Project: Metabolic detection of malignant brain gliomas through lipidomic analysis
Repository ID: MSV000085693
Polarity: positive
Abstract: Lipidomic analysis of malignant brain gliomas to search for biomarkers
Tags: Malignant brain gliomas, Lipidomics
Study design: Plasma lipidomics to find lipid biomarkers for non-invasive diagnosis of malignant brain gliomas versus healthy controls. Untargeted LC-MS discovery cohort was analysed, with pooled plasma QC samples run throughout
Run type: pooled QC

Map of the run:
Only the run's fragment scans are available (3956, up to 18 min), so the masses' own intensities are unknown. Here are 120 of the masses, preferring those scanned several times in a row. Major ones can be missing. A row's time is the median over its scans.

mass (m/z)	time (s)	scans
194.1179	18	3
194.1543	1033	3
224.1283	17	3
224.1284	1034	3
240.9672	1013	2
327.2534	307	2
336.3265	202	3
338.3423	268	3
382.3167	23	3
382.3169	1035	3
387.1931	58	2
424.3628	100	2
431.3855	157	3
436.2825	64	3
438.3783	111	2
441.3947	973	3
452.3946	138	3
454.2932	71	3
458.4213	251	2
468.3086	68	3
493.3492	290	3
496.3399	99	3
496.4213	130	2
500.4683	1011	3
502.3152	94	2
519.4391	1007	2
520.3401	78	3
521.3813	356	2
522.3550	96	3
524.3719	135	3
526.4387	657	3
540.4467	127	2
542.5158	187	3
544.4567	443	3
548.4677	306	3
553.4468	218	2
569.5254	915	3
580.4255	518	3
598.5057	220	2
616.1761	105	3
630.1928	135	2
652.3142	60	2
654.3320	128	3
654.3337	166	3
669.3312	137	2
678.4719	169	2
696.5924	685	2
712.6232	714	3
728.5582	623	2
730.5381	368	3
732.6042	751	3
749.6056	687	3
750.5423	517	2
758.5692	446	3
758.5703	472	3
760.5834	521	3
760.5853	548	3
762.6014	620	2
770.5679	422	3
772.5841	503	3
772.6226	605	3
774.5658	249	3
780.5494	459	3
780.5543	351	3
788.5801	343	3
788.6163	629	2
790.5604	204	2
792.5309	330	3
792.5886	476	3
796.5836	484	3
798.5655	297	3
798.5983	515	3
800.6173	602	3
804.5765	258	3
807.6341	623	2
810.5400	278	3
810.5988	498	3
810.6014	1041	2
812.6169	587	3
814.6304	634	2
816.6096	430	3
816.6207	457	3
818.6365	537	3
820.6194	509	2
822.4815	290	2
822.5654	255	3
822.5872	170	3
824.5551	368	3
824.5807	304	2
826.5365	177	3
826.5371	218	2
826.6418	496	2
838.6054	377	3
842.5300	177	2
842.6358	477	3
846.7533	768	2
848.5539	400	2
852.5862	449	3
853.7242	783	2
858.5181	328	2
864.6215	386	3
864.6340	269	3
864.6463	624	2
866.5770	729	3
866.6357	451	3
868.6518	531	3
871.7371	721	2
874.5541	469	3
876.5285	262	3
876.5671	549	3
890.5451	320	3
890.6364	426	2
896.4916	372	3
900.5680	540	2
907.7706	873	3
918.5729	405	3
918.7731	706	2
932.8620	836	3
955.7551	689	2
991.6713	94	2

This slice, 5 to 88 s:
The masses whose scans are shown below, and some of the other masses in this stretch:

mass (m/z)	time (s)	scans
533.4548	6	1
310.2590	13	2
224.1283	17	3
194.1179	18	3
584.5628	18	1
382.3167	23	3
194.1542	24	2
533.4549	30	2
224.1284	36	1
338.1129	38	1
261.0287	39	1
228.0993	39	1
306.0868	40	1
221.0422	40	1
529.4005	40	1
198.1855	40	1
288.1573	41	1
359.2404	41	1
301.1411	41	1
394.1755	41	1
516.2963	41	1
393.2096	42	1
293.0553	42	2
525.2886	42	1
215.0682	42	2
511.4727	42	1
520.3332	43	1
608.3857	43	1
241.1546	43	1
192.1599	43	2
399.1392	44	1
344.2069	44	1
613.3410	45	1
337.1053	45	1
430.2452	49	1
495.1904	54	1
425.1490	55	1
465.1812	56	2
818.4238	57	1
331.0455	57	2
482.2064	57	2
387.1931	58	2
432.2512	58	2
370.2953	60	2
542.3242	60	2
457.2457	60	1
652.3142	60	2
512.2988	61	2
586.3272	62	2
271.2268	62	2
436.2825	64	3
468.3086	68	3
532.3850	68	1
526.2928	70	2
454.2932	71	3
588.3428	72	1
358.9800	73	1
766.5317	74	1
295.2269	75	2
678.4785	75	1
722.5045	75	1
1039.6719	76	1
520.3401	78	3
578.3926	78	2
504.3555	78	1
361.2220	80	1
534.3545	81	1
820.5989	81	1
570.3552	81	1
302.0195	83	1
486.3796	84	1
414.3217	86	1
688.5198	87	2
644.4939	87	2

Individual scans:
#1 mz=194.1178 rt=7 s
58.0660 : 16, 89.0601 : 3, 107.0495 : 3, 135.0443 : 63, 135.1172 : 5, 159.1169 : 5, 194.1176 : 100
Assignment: Fragments: 135.0443 C8H7O2+, 58.0660 C3H8N+. Composition C11H16NO2+; not identified further. Estimated probability 1.00.

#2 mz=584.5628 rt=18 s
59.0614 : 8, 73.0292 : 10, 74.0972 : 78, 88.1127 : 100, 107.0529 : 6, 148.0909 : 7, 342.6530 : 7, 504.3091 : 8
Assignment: Low-mass fragments fit 88.1127 C5H14N+, 74.0972 C4H12N+, 73.0292 C3H5O2+. Formula candidates: C36H74NO4+, score 0.63. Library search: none.

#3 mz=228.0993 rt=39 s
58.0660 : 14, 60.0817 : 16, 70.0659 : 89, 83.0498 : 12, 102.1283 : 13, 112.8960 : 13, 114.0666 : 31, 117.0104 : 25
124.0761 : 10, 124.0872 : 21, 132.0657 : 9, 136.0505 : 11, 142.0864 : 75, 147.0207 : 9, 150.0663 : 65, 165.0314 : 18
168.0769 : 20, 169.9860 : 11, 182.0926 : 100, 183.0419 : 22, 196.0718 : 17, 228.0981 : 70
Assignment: Precursor loses C2H7N to 183.0419. Assigned ions: 182.0926 C8H12N3O2+, 70.0659 C4H8N+. Likely formula C9H13N3O4 ([M+H]+, ion C9H14N3O4+). Estimated probability 0.82.

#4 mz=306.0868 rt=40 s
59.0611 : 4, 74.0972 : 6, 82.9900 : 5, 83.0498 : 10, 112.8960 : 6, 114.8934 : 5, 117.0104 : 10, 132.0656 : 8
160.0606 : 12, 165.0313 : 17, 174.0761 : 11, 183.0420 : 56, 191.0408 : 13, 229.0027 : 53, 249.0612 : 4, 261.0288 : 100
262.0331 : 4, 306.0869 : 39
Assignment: Precursor loses C2H7N to 261.0288. Low-mass fragments fit 132.0656 C5H10NO3+, 83.0498 C5H7O+, 74.0972 C4H12N+. No formula scored well. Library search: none.

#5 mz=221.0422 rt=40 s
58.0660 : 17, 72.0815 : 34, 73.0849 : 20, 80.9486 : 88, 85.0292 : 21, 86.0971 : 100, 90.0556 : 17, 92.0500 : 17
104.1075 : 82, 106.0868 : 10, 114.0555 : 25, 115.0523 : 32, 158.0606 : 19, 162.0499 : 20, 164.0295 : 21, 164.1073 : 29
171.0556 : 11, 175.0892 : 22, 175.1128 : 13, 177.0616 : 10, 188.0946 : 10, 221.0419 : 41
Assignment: Low-mass fragments fit 114.0555 C5H8NO2+, 90.0556 C3H8NO2+, 85.0292 C4H5O2+, 72.0815 C4H10N+. No formula scored well. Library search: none.

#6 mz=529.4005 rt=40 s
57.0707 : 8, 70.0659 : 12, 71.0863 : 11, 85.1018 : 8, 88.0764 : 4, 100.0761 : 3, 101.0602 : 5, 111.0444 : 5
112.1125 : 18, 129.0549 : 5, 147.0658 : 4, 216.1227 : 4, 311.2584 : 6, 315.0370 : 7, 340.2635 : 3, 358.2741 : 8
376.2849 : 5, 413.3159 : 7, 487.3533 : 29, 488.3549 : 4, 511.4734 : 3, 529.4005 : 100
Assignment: Precursor loses C3H6 to 487.3533. Likely formula C32H53N2O4 ([M]+, ion C32H53N2O4+). Estimated probability 0.96. Class: Steroids and steroid derivatives.

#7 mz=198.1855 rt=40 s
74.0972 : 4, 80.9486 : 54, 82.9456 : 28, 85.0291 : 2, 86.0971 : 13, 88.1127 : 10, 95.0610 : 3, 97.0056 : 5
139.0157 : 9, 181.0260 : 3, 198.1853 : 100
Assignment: Ion formula probably C12H24NO+. A better scan would help confirm this.

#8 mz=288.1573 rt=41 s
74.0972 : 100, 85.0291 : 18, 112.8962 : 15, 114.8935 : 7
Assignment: Low-mass fragments fit 85.0291 C4H5O2+, 74.0972 C4H12N+. No formula scored well. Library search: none.

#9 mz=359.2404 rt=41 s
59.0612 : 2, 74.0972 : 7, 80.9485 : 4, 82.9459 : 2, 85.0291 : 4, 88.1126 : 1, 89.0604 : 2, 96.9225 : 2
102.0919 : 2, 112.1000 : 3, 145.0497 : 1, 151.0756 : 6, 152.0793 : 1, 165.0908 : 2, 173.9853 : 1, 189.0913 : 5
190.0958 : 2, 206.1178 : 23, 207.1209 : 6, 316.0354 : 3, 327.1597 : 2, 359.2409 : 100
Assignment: Composition C17H36NaO6+; not identified further. This ion alone may not settle the call.

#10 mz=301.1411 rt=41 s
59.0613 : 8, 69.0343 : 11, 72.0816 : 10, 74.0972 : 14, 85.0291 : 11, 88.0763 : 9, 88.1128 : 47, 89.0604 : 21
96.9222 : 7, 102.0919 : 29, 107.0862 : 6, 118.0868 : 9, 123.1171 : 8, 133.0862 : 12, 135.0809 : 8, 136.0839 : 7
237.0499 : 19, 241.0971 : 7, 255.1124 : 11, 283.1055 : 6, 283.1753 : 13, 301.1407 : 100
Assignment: Composition C16H22NaO4+; not identified further. This ion alone may not settle the call.

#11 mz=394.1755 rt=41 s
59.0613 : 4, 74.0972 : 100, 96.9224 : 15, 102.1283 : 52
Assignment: Low-mass fragments fit 102.1283 C6H16N+, 74.0972 C4H12N+. Formula candidates: C22H24N3O4+, score 0.55. If right, neutral C22H23N3O4, [M+H]+. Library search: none.

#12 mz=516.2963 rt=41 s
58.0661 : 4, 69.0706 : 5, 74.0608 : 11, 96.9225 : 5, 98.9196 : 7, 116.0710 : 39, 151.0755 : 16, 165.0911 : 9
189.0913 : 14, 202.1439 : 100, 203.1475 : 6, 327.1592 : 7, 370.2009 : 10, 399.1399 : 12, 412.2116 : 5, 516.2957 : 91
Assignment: Likely COc1ccc(CC2c3cc(OC)c(OC)cc3CC[N+]2(C)CCC(=O)OCCCCCO)cc1OC (C29H42NO7, [M]+). Estimated probability 0.75. Class: Isoquinolines and derivatives.
Structure candidates for C29H42NO7 [M]+, most likely first:
- COc1ccc(CC2c3cc(OC)c(OC)cc3CC[N+]2(C)CCC(=O)OCCCCCO)cc1OC: 75%
- something else: 25%

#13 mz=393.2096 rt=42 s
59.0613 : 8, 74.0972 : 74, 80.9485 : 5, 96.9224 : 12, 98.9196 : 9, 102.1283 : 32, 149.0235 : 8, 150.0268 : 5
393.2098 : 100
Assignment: Low-mass fragments fit 102.1283 C6H16N+, 74.0972 C4H12N+, 59.0613 C2H7N2+. No formula scored well. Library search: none.

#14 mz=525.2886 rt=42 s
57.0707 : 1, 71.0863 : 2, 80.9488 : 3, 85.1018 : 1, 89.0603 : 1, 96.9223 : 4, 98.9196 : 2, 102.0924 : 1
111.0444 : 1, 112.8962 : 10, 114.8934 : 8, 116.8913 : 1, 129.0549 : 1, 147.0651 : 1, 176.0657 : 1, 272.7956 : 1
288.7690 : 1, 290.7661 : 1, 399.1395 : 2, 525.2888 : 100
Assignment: Ion formula probably C22H46NaO12+. This ion alone may not settle the call.

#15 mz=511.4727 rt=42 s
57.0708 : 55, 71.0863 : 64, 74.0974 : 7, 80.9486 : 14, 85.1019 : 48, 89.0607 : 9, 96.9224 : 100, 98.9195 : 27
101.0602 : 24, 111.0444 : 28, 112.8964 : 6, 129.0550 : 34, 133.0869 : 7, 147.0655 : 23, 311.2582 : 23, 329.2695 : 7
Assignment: Peaks explained: 129.0550 C6H9O3+, 111.0444 C6H7O2+, 101.0602 C5H9O2+, 85.1019 C6H13+, 71.0863 C5H11+, 57.0708 C4H9+. Ion formula probably C32H63O4+. Estimated probability 0.69.

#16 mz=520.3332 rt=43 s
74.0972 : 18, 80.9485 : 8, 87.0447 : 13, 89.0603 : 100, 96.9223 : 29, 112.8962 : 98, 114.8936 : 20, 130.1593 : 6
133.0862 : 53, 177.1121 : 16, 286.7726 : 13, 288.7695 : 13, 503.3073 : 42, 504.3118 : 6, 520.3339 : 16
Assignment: Precursor loses NH3 to 503.3073. Fragment formulas: 503.3073 C22H47O12+, 177.1121 C8H17O4+, 133.0862 C6H13O3+, 89.0603 C4H9O2+. Tentatively undecaethylene glycol, OCCOCCOCCOCCOCCOCCOCCOCCOCCOCCOCCO (C22H46O12, [M+NH4]+). Estimated probability 0.63. Class: Organooxygen compounds.
Structure candidates for C22H46O12 [M+NH4]+, most likely first:
- undecaethylene glycol, OCCOCCOCCOCCOCCOCCOCCOCCOCCOCCOCCO: 63%
- something else: 37%

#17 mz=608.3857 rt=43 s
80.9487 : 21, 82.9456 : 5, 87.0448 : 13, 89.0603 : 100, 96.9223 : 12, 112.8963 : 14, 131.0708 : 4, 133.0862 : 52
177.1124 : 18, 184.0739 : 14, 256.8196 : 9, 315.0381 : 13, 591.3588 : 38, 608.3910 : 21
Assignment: Fragment formulas: 133.0862 C6H13O3+, 89.0603 C4H9O2+. Tentative: HO-PEG13-OH (C26H54O14, [M+NH4]+), OCCOCCOCCOCCOCCOCCOCCOCCOCCOCCOCCOCCOCCO, or a close isomer.

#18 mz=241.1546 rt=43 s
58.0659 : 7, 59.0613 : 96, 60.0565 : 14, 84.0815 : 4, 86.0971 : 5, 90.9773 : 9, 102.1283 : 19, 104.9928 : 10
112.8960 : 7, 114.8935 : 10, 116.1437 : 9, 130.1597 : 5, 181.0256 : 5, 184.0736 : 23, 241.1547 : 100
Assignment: Ion formula probably C12H21N2O3+. This ion alone may not settle the call. Estimated probability 0.64.

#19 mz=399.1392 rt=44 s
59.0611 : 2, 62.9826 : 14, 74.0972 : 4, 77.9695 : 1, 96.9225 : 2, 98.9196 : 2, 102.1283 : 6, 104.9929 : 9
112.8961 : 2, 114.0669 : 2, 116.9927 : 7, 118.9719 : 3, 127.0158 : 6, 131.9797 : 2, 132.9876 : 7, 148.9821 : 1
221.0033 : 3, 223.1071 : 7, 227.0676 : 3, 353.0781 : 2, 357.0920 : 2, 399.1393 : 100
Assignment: Precursor loses C6H8O6 to 223.1071. Low-mass fragments fit 102.1283 C6H16N+, 74.0972 C4H12N+, 59.0611 C2H7N2+. No formula scored well. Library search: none.

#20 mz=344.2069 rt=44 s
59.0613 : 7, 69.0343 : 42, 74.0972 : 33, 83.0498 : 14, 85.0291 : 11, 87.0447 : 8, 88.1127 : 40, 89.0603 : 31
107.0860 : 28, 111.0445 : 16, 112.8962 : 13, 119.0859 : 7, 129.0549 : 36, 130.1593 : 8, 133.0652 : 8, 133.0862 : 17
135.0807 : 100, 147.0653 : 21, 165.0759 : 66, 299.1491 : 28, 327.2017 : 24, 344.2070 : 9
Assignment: Precursor loses C2H7N to 299.1491. Formula candidates: C17H30NO6+, score 0.65. If C17H30NO6+: peaks explained: 165.0759 C6H13O5+, 135.0807 C9H11O+, 129.0549 C6H9O3+, 69.0343 C4H5O+. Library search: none.

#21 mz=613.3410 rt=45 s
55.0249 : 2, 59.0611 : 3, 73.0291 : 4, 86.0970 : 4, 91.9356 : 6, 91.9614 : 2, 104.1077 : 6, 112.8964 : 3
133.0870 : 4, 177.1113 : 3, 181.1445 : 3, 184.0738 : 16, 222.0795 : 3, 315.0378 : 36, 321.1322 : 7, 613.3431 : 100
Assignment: Elutes with scan 17, and together they fit one molecule, C26H54O14, as [M+NH4]+ there and [M+Na]+ here. Going by this scan only: Low-mass fragments fit 133.0870 C6H13O3+, 104.1077 C5H14NO+, 86.0970 C5H12N+, 73.0291 C3H5O2+, 59.0611 C2H7N2+. Commonly read as 104.1077 (choline), though other structures fit. No formula scored well. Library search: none.

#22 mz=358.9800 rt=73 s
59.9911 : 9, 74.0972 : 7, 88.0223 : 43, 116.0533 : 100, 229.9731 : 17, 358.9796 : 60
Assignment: Probably not a sample metabolite as such: aluminium adduct ion, AlC15H8O7S+. Estimated probability 0.62.

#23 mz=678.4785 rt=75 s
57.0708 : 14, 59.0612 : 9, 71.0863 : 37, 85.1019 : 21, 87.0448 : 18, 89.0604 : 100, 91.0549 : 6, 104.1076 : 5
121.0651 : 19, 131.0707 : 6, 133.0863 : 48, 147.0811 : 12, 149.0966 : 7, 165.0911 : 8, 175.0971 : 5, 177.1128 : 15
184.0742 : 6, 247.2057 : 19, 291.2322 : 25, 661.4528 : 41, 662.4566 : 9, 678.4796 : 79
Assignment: Composition C35H68NO11+; not identified further. Estimated probability 0.99. Class: Phenol ethers.

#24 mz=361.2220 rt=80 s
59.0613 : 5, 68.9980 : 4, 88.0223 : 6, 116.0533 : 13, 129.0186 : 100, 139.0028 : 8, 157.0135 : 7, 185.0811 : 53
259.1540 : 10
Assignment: [M+H]+ of C18H32O7; probably Tributyl citrate, CCCCOC(=O)CC(O)(CC(=O)OCCCC)C(=O)OCCCC or a near isomer. Estimated probability 0.89. Class: Carboxylic acids and derivatives.
Structure candidates for C18H32O7 [M+H]+, most likely first:
- Tributyl citrate, CCCCOC(=O)CC(O)(CC(=O)OCCCC)C(=O)OCCCC: 40%
- tris(2-methylpropyl) 2-hydroxypropane-1,2,3-tricarboxylate, CC(C)COC(=O)CC(O)(CC(=O)OCC(C)C)C(=O)OCC(C)C: 5%
- something else: 55%

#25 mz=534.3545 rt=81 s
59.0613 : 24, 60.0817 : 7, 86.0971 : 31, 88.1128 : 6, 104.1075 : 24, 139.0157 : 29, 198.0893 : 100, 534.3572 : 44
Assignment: Assigned ions: 198.0893 C6H17NO4P+, 139.0157 C3H8O4P+, 104.1075 C5H14NO+, 88.1128 C5H14N+, 86.0971 C5H12N+, 60.0817 C3H10N+. Likely formula C27H53NO7P ([M]+, ion C27H53NO7P+). Estimated probability 0.94. Class: Glycerophospholipids.
Structure candidates for C27H53NO7P [M]+, most likely first:
- CCCCCC=CCC=CCCCCCCCC(=O)OCC(O)COP(=O)(OC)OCC[N+](C)(C)C (in silico): 16%
- CCCCCC=CCC=CCCCCCCCC(=O)OC(CO)COP(=O)(OC)OCC[N+](C)(C)C (in silico): 4%
- something else: 80%

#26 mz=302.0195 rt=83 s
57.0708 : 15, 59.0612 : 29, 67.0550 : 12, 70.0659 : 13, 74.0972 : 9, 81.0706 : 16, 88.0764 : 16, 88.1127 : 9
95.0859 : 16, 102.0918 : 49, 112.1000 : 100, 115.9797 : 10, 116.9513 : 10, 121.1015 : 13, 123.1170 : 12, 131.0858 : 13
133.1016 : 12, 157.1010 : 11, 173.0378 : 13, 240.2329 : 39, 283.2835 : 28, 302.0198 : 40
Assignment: Low-mass fragments fit 95.0859 C7H11+, 88.0764 C4H10NO+, 81.0706 C6H9+, 59.0612 C2H7N2+, 57.0708 C4H9+. No formula scored well. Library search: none.

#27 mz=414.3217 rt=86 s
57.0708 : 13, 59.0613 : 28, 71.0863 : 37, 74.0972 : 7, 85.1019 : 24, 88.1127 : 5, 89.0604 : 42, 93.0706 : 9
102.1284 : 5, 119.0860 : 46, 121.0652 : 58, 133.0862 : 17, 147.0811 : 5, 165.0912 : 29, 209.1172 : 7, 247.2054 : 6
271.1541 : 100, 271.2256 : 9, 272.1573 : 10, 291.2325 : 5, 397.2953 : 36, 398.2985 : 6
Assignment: Composition C23H44NO5+; not identified further. Estimated probability 1.00.

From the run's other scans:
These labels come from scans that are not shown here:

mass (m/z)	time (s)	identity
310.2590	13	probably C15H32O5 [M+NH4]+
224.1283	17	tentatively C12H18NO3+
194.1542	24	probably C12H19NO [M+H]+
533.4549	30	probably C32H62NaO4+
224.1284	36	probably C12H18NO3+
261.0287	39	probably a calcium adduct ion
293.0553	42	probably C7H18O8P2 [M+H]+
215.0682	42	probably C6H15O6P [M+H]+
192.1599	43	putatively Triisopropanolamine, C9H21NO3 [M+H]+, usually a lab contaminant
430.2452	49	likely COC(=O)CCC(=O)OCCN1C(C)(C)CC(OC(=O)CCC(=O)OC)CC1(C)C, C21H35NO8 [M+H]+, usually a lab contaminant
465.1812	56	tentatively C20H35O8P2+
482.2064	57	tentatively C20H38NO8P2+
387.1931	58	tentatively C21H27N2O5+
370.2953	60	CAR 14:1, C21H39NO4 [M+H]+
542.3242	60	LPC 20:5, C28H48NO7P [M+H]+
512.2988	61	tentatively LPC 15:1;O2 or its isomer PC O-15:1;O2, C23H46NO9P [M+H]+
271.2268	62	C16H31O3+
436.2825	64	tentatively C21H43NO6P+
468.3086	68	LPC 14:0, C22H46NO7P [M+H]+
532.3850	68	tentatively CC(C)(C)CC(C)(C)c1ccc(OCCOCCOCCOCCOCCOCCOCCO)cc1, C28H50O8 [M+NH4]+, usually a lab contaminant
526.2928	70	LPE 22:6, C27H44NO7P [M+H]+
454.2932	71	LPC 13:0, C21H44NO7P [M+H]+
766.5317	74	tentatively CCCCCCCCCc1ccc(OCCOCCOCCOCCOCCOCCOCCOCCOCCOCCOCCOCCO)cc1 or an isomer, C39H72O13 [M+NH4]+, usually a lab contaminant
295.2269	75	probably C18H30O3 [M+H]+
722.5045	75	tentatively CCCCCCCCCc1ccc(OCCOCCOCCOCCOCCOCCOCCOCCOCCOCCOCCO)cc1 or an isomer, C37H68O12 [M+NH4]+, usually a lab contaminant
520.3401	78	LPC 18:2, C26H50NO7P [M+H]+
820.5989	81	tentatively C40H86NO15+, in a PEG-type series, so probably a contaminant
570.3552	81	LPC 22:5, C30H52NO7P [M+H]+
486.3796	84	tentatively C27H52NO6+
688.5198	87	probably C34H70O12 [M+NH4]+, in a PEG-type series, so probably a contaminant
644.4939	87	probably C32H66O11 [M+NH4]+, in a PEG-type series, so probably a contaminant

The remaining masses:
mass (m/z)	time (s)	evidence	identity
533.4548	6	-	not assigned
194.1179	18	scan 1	C11H16NO2+
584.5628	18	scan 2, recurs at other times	not assigned (perhaps background, or a peak's tail)
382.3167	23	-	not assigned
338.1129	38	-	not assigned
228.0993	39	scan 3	probably C9H13N3O4 [M+H]+
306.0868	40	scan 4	not assigned
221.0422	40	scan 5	not assigned
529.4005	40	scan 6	probably C32H53N2O4 [M]+
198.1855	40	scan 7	tentatively C12H24NO+
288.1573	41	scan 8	not assigned
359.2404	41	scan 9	probably C17H36NaO6+
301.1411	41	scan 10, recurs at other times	probably C16H22NaO4+ (perhaps background, or a peak's tail)
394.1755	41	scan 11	not assigned
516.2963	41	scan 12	likely COc1ccc(CC2c3cc(OC)c(OC)cc3CC[N+]2(C)CCC(=O)OCCCCCO)cc1OC, C29H42NO7 [M]+
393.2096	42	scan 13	not assigned
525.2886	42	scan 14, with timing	probably [M+Na]+ of the molecule that gives 520.3332 (tentatively undecaethylene glycol), usually a lab contaminant
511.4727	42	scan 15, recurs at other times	tentatively C32H63O4+ (perhaps background, or a peak's tail)
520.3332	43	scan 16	tentatively undecaethylene glycol, C22H46O12 [M+NH4]+, usually a lab contaminant
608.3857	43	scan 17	tentatively HO-PEG13-OH or an isomer, C26H54O14 [M+NH4]+, usually a lab contaminant
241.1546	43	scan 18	tentatively C12H21N2O3+
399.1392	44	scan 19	not assigned
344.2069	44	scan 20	not assigned
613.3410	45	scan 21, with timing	probably [M+Na]+ of the molecule that gives 608.3857 (tentatively HO-PEG13-OH or an isomer), usually a lab contaminant
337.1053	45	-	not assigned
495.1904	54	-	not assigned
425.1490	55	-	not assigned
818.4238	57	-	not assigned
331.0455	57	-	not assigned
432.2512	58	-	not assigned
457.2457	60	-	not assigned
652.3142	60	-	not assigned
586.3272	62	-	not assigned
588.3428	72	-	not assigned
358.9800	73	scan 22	probably an aluminium adduct ion
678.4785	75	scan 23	C35H68NO11+
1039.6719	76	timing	probably [2M+H]+ of the molecule that gives 520.3401 (LPC 18:2)
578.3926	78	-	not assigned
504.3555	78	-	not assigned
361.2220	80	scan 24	likely Tributyl citrate or an isomer, C18H32O7 [M+H]+, usually a lab contaminant
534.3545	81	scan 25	probably C27H53NO7P [M]+
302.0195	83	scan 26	not assigned
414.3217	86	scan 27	C23H44NO5+

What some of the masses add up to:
- At 43 s, 2 masses probably come from one molecule, tentatively undecaethylene glycol (C22H46O12), usually a lab contaminant: 520.3332 [M+NH4]+ and 525.2886 [M+Na]+.
- At 43 s, 2 masses probably come from one molecule, tentatively HO-PEG13-OH or an isomer (C26H54O14), usually a lab contaminant: 608.3857 [M+NH4]+ and 613.3410 [M+Na]+.
- At 78 s, 2 masses probably come from one molecule, LPC 18:2 (C26H50NO7P): 520.3401 [M+H]+ and 1039.6719 [2M+H]+.